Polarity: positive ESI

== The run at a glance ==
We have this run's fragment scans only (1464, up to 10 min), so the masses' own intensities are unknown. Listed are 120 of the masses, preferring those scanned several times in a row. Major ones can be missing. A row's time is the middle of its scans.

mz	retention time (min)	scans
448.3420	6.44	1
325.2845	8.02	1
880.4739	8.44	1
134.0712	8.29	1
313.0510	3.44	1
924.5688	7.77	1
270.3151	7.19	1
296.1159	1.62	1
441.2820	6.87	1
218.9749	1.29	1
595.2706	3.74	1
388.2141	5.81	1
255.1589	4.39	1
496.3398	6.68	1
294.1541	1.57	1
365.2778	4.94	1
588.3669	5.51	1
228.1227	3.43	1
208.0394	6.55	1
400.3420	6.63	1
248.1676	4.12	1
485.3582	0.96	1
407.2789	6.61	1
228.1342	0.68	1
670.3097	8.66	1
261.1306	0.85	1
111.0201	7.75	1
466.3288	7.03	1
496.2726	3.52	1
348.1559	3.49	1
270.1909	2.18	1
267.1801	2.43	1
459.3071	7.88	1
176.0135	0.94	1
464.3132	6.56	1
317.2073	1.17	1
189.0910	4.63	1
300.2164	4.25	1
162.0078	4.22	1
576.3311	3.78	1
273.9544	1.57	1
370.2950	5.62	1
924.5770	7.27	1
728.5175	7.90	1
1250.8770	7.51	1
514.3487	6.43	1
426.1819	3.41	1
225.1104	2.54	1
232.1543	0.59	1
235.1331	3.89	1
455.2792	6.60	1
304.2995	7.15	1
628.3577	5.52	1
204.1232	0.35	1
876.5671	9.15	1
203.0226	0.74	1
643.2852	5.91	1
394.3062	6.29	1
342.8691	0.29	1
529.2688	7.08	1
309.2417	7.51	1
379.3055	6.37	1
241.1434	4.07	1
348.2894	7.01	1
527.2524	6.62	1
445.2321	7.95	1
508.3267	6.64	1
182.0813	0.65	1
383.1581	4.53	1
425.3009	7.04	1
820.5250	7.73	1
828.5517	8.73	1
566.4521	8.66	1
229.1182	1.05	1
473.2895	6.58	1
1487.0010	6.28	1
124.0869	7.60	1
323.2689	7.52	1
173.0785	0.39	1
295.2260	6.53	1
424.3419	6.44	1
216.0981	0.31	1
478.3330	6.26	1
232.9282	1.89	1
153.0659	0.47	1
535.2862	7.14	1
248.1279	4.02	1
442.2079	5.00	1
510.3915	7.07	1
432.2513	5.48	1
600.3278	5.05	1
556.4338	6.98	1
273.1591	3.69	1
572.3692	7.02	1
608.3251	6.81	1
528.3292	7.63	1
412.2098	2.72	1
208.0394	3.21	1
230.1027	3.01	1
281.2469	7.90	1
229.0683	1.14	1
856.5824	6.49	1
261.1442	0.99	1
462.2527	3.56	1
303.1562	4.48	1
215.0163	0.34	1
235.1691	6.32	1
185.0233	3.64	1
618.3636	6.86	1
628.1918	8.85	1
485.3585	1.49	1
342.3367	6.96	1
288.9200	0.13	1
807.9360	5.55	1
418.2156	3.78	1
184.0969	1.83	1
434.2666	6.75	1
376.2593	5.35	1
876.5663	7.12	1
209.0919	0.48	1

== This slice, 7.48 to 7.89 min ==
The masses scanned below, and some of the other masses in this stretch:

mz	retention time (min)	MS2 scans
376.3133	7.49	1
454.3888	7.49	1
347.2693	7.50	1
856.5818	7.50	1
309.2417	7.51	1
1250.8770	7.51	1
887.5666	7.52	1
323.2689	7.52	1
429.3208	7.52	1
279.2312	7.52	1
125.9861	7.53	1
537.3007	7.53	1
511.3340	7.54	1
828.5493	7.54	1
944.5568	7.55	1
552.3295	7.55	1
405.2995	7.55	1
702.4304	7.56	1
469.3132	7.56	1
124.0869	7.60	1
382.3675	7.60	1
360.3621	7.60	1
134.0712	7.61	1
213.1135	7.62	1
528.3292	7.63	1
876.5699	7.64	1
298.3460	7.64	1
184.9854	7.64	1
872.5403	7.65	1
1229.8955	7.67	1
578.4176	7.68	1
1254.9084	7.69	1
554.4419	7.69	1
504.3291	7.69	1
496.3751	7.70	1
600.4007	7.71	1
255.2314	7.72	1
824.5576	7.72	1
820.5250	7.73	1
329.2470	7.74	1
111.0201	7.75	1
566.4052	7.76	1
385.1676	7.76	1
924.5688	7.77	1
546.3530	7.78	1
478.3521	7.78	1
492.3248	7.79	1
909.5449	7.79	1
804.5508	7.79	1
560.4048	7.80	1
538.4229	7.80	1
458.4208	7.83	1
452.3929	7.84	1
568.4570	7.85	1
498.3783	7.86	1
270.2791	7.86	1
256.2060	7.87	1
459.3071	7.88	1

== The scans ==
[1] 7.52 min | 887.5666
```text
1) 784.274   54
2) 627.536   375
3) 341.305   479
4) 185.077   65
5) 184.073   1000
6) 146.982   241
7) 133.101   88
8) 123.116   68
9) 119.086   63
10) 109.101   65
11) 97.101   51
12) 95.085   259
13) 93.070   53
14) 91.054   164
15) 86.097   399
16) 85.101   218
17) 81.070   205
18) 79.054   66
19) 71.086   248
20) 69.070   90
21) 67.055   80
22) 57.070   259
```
By mass alone: 133.101 C10H13+, 119.086 C9H11+, 109.101 C8H13+, 97.101 C7H13+, 95.085 C7H11+, 93.070 C7H9+, 91.054 C7H7+, 86.097 C5H12N+, 85.101 C6H13+, 81.070 C6H9+, 79.054 C6H7+, 71.086 C5H11+, 69.070 C5H9+, 67.055 C5H7+, 57.070 C4H9+. Possible markers: 91.054 (benzyl or tropylium). Formula: undetermined. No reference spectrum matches.

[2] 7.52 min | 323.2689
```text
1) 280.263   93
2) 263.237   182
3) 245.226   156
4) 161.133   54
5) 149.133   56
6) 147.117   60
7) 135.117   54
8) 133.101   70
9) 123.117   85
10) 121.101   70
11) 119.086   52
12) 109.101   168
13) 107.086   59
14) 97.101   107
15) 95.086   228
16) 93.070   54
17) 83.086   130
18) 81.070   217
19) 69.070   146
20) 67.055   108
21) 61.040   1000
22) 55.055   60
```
Formula only (level 4): ion C19H35N2O2+; adduct uncertain.
Fragment ions:
m/z 280.263 C18H34NO+
m/z 263.237 C18H31O+
m/z 245.226 C18H29+
m/z 161.133 C12H17+
m/z 149.133 C11H17+
m/z 147.117 C11H15+
m/z 135.117 C10H15+
m/z 133.101 C10H13+
m/z 123.117 C9H15+
m/z 121.101 C9H13+
m/z 119.086 C9H11+
m/z 109.101 C8H13+
m/z 107.086 C8H11+
m/z 97.101 C7H13+
m/z 95.086 C7H11+
m/z 93.070 C7H9+
m/z 83.086 C6H11+
m/z 81.070 C6H9+
m/z 69.070 C5H9+
m/z 67.055 C5H7+
m/z 55.055 C4H7+

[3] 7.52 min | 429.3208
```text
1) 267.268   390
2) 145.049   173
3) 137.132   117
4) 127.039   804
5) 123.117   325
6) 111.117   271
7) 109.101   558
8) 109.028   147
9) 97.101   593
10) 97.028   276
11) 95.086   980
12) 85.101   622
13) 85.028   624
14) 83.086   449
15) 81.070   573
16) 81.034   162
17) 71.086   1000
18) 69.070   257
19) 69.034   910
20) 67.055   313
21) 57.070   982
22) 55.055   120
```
Composition C24H45O6+; not identified further.
Fragment ions:
m/z 267.268 C18H35O+
m/z 145.049 C6H9O4+
m/z 137.132 C10H17+
m/z 127.039 C6H7O3+
m/z 123.117 C9H15+
m/z 111.117 C8H15+
m/z 109.101 C8H13+
m/z 109.028 C6H5O2+
m/z 97.101 C7H13+
m/z 97.028 C5H5O2+
m/z 95.086 C7H11+
m/z 85.101 C6H13+
m/z 85.028 C4H5O2+
m/z 83.086 C6H11+
m/z 81.070 C6H9+
m/z 81.034 C5H5O+
m/z 71.086 C5H11+
m/z 69.070 C5H9+
m/z 69.034 C4H5O+
m/z 67.055 C5H7+
m/z 57.070 C4H9+
m/z 55.055 C4H7+

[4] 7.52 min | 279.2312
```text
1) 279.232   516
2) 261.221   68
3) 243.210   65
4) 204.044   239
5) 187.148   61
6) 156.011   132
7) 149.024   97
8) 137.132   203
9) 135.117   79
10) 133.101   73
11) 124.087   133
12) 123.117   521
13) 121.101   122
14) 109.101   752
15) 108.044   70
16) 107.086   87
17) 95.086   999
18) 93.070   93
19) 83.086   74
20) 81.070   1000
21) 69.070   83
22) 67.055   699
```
Composition C18H31O2+; not identified further. Likely class: Fatty Acyls.
Fragment ions:
m/z 279.232 C18H31O2+ (precursor)
m/z 261.221 C18H29O+
m/z 137.132 C10H17+
m/z 135.117 C10H15+
m/z 133.101 C10H13+
m/z 123.117 C9H15+
m/z 121.101 C9H13+
m/z 109.101 C8H13+
m/z 107.086 C8H11+
m/z 95.086 C7H11+
m/z 93.070 C7H9+
m/z 83.086 C6H11+
m/z 81.070 C6H9+
m/z 69.070 C5H9+
m/z 67.055 C5H7+

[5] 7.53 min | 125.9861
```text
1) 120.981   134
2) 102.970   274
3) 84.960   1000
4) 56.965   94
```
Likely calcium adduct ion: CaC3H4NO2+.

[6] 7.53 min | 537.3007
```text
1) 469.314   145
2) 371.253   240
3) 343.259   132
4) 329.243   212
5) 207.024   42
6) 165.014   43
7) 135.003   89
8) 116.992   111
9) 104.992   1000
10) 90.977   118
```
Formula candidates: C26H50O7PS+ 0.67. Top candidate: [M+H]+ of C26H49O7PS. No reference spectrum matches.

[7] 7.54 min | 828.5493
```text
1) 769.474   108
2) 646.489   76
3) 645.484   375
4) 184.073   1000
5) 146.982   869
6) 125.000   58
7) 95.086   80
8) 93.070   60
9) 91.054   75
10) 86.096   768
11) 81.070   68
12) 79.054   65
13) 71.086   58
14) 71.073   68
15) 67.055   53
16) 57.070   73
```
Ion formula probably C46H80NNaO8P+.
Fragment ions:
m/z 146.982 C2H5NaO4P+
m/z 95.086 C7H11+
m/z 93.070 C7H9+
m/z 91.054 C7H7+
m/z 86.096 C5H12N+
m/z 81.070 C6H9+
m/z 79.054 C6H7+
m/z 71.086 C5H11+
m/z 67.055 C5H7+
m/z 57.070 C4H9+

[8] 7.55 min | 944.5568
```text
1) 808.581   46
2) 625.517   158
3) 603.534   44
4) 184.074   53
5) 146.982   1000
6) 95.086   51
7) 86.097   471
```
By mass alone: 95.086 C7H11+, 86.097 C5H12N+. Formula: undetermined. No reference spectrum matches.

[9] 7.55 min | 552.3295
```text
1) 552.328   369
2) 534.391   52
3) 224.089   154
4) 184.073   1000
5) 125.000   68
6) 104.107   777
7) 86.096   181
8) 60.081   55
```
Tentatively the lipid LPC 18:2;O2 (C26H50NO9P, [M+H]+).
Fragment ions:
m/z 552.328 C26H51NO9P+ (precursor)
m/z 184.073 C5H15NO4P+
m/z 125.000 C2H6O4P+
m/z 104.107 C5H14NO+
m/z 86.096 C5H12N+
m/z 60.081 C3H10N+

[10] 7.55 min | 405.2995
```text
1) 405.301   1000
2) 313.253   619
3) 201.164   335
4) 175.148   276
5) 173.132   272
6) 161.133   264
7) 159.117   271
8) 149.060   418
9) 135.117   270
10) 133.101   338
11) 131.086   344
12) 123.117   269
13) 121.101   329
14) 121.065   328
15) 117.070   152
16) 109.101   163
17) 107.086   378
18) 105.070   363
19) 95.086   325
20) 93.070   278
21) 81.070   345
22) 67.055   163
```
Ion C25H41O4+, likely [M+H]+ of C25H40O4; structure open.
Fragment ions:
m/z 405.301 C25H41O4+ (precursor)
m/z 313.253 C22H33O+
m/z 201.164 C15H21+
m/z 175.148 C13H19+
m/z 173.132 C13H17+
m/z 161.133 C12H17+
m/z 159.117 C12H15+
m/z 149.060 C9H9O2+
m/z 135.117 C10H15+
m/z 133.101 C10H13+
m/z 131.086 C10H11+
m/z 123.117 C9H15+
m/z 121.101 C9H13+
m/z 121.065 C8H9O+
m/z 117.070 C9H9+
m/z 109.101 C8H13+
m/z 107.086 C8H11+
m/z 105.070 C8H9+
m/z 95.086 C7H11+
m/z 93.070 C7H9+
m/z 81.070 C6H9+
m/z 67.055 C5H7+

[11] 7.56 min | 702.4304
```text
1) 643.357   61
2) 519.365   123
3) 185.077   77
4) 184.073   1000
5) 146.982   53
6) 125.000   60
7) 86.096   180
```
Composition C34H66NNaO10P+; not identified further. A better scan would help confirm this.
Fragment ions:
m/z 643.357 C31H57NaO10P+
m/z 519.365 C29H52NaO6+
m/z 146.982 C2H5NaO4P+
m/z 86.096 C5H12N+

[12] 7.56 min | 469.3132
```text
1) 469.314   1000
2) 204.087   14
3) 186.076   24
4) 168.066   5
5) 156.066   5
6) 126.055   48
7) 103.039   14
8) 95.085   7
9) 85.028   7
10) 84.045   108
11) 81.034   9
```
Composition C24H46NaO7+; not identified further. Another ion of the same compound would help confirm this.

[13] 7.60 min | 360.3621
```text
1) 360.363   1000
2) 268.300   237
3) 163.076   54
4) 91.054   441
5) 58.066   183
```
Cetalkonium, CCCCCCCCCCCCCCCC[N+](C)(C)Cc1ccccc1 or a close isomer (C25H46N, [M]+). Likely class: Benzene and substituted derivatives.
Fragment ions:
m/z 360.363 C25H46N+ (precursor)
m/z 268.300 C18H38N+
m/z 91.054 C7H7+
m/z 58.066 C3H8N+

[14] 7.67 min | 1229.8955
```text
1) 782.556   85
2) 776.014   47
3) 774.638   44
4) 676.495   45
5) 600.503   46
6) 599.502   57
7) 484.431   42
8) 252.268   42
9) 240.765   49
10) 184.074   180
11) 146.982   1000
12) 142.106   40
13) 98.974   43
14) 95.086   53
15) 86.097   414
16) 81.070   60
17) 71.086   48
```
By mass alone: 95.086 C7H11+, 86.097 C5H12N+, 81.070 C6H9+. Formula: undetermined. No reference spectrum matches.

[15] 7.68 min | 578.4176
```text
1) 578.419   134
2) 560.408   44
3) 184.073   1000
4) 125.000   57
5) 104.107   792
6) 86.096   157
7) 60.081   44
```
Level 3: LPC 22:1 | C30H60NO7P | [M+H]+.
Fragment ions:
m/z 578.419 C30H61NO7P+ (precursor)
m/z 560.408 C30H59NO6P+
m/z 184.073 C5H15NO4P+
m/z 125.000 C2H6O4P+
m/z 104.107 C5H14NO+
m/z 86.096 C5H12N+
m/z 60.081 C3H10N+

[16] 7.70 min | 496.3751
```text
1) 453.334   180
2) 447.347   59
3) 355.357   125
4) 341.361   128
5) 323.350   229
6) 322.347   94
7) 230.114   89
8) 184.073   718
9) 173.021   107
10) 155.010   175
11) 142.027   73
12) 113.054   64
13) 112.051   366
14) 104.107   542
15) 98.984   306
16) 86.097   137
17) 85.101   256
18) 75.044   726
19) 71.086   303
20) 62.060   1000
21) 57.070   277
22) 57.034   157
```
Composition C25H55NO6P+; not identified further. Likely class: Glycerophospholipids.
Fragment ions:
m/z 453.334 C23H50O6P+
m/z 355.357 C23H47O2+
m/z 322.347 C22H44N+
m/z 184.073 C5H15NO4P+
m/z 173.021 C3H10O6P+
m/z 155.010 C3H8O5P+
m/z 142.027 C2H9NO4P+
m/z 104.107 C5H14NO+
m/z 98.984 H4O4P+
m/z 86.097 C5H12N+
m/z 85.101 C6H13+
m/z 75.044 C3H7O2+
m/z 71.086 C5H11+
m/z 62.060 C2H8NO+
m/z 57.070 C4H9+
m/z 57.034 C3H5O+

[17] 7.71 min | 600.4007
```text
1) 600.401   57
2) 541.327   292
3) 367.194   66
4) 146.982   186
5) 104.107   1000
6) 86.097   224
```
Comes out with scan 15, and the two masses fit one molecule, C30H60NO7P, as [M+H]+ there and [M+Na]+ here. [M+Na]+ of LPC 22:1, C30H60NO7P.
Fragment ions:
m/z 600.401 C30H60NNaO7P+ (precursor)
m/z 541.327 C27H51NaO7P+
m/z 146.982 C2H5NaO4P+
m/z 104.107 C5H14NO+
m/z 86.097 C5H12N+

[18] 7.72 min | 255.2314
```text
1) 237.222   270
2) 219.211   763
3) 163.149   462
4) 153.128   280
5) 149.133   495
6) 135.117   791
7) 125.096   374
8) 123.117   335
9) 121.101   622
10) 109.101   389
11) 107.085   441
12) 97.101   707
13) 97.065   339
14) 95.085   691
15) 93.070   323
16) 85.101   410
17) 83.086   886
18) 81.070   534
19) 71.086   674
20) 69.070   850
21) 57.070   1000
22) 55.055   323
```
Composition C16H31O2+; not identified further. Likely class: Fatty Acyls.
Fragment ions:
m/z 237.222 C16H29O+
m/z 219.211 C16H27+
m/z 153.128 C10H17O+
m/z 135.117 C10H15+
m/z 125.096 C8H13O+
m/z 123.117 C9H15+
m/z 121.101 C9H13+
m/z 109.101 C8H13+
m/z 107.085 C8H11+
m/z 97.101 C7H13+
m/z 97.065 C6H9O+
m/z 95.085 C7H11+
m/z 93.070 C7H9+
m/z 85.101 C6H13+
m/z 83.086 C6H11+
m/z 81.070 C6H9+
m/z 71.086 C5H11+
m/z 69.070 C5H9+
m/z 57.070 C4H9+
m/z 55.055 C4H7+

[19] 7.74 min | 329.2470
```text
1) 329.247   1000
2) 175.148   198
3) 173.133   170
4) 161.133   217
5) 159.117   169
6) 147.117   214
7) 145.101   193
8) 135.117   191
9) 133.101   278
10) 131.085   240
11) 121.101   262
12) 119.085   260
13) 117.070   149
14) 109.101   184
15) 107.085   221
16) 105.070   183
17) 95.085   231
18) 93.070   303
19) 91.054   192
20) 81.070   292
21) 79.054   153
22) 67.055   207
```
Composition C22H33O2+; not identified further. Likely class: Fatty Acyls.
Fragment ions:
m/z 329.247 C22H33O2+ (precursor)
m/z 175.148 C13H19+
m/z 173.133 C13H17+
m/z 161.133 C12H17+
m/z 159.117 C12H15+
m/z 147.117 C11H15+
m/z 145.101 C11H13+
m/z 135.117 C10H15+
m/z 133.101 C10H13+
m/z 131.085 C10H11+
m/z 121.101 C9H13+
m/z 119.085 C9H11+
m/z 117.070 C9H9+
m/z 109.101 C8H13+
m/z 107.085 C8H11+
m/z 105.070 C8H9+
m/z 95.085 C7H11+
m/z 93.070 C7H9+
m/z 91.054 C7H7+
m/z 81.070 C6H9+
m/z 79.054 C6H7+
m/z 67.055 C5H7+

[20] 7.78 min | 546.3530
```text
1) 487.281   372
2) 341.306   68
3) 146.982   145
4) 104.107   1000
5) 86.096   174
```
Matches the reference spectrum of LPC 18:0: C26H54NO7P, ion [M+Na]+.
Fragment ions:
m/z 487.281 C23H45NaO7P+
m/z 341.306 C21H41O3+
m/z 146.982 C2H5NaO4P+
m/z 104.107 C5H14NO+
m/z 86.096 C5H12N+

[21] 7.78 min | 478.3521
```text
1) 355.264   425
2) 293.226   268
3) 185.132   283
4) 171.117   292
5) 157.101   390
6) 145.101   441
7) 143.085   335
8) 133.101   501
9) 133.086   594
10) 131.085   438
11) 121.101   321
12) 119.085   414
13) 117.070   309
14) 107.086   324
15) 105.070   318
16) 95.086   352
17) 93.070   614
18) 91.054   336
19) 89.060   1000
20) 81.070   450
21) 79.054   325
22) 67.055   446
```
Ion C28H48NO5+, likely [M+NH4]+ of C28H44O5; structure open.
Fragment ions:
m/z 185.132 C14H17+
m/z 171.117 C13H15+
m/z 157.101 C12H13+
m/z 145.101 C11H13+
m/z 143.085 C11H11+
m/z 133.101 C10H13+
m/z 131.085 C10H11+
m/z 121.101 C9H13+
m/z 119.085 C9H11+
m/z 117.070 C9H9+
m/z 107.086 C8H11+
m/z 105.070 C8H9+
m/z 95.086 C7H11+
m/z 93.070 C7H9+
m/z 91.054 C7H7+
m/z 81.070 C6H9+
m/z 79.054 C6H7+
m/z 67.055 C5H7+
Chance of each structure for C28H44O5 [M+NH4]+:
CCC=CCC=CCC=CCC=CCC=CCC=CCCC(=O)OCCOCCOCCO (in silico) (0.21)
other (0.79)

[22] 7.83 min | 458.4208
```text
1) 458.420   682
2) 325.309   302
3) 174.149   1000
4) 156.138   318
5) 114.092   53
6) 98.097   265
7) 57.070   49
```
Composition C27H56NO4+; not identified further. Likely class: Fatty Acyls.
Fragment ions:
m/z 458.420 C27H56NO4+ (precursor)
m/z 325.309 C21H41O2+
m/z 174.149 C9H20NO2+
m/z 156.138 C9H18NO+
m/z 114.092 C6H12NO+
m/z 98.097 C6H12N+
m/z 57.070 C4H9+

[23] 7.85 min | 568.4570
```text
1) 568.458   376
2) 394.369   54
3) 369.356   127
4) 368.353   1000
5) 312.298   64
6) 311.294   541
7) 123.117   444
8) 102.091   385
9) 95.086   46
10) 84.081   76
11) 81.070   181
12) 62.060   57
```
Composition C33H62NO6+; not identified further.
Fragment ions:
m/z 568.458 C33H62NO6+ (precursor)
m/z 394.369 C25H48NO2+
m/z 368.353 C23H46NO2+
m/z 311.294 C20H39O2+
m/z 123.117 C9H15+
m/z 102.091 C5H12NO+
m/z 95.086 C7H11+
m/z 84.081 C5H10N+
m/z 81.070 C6H9+
m/z 62.060 C2H8NO+

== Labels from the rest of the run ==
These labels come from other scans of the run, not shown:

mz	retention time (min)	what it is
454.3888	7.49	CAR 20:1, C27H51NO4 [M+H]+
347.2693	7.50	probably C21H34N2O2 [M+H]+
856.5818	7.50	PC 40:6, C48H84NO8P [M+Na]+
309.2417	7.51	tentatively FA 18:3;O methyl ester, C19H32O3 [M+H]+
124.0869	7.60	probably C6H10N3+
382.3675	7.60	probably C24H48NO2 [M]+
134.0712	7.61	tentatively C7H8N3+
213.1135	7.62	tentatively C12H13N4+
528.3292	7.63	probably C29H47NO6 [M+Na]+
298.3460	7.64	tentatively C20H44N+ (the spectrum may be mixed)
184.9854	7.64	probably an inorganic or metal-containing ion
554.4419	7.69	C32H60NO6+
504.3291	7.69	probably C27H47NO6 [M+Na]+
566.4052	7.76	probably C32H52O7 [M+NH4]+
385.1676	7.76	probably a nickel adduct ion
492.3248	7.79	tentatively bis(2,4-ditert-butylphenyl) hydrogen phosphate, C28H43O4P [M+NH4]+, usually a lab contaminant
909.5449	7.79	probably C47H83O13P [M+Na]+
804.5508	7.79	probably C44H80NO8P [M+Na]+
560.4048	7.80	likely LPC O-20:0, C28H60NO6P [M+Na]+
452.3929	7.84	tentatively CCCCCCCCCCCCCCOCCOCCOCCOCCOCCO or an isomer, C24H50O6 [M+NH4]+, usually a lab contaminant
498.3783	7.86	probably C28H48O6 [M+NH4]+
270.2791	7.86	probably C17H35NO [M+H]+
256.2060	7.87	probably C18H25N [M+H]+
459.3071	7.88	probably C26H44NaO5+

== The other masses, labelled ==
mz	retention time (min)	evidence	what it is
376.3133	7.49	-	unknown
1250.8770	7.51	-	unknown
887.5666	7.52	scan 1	unknown
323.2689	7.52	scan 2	C19H35N2O2+
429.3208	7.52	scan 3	C24H45O6+
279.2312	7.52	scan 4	C18H31O2+
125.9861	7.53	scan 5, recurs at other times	probably a calcium adduct ion (perhaps background, or a peak's tail)
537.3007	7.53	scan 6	unknown
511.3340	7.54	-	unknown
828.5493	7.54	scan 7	tentatively C46H80NNaO8P+
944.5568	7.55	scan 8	unknown
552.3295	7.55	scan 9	tentatively LPC 18:2;O2, C26H50NO9P [M+H]+
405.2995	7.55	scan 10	probably C25H40O4 [M+H]+
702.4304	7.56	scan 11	probably C34H66NNaO10P+
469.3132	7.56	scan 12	probably C24H46NaO7+
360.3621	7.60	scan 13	Cetalkonium or an isomer, C25H46N [M]+, usually a lab contaminant
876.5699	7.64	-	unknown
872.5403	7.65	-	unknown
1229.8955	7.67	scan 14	unknown
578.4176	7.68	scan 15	LPC 22:1, C30H60NO7P [M+H]+
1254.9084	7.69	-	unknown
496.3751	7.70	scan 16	C25H55NO6P+
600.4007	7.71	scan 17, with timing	probably [M+Na]+ of the molecule that gives 578.4176 (LPC 22:1)
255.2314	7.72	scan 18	C16H31O2+
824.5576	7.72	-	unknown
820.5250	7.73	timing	probably [M+K]+ of the molecule that gives 804.5508 (C44H80NO8P)
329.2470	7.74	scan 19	C22H33O2+
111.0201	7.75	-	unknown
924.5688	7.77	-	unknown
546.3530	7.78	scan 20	putatively LPC 18:0, C26H54NO7P [M+Na]+
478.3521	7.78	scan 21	probably C28H44O5 [M+NH4]+
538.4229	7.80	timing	probably [M+H]+ of the molecule that gives 560.4048 (likely LPC O-20:0)
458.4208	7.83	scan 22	C27H56NO4+
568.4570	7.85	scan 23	C33H62NO6+

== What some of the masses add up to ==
- At 7.68 min, 2 masses probably come from one molecule, LPC 22:1 (C30H60NO7P): 578.4176 [M+H]+ and 600.4007 [M+Na]+.
- At 7.79 min, 2 masses probably come from one molecule, C44H80NO8P: 804.5508 [M+Na]+ and 820.5250 [M+K]+.
- At 7.80 min, 2 masses probably come from one molecule, likely LPC O-20:0 (C28H60NO6P): 560.4048 [M+Na]+ and 538.4229 [M+H]+.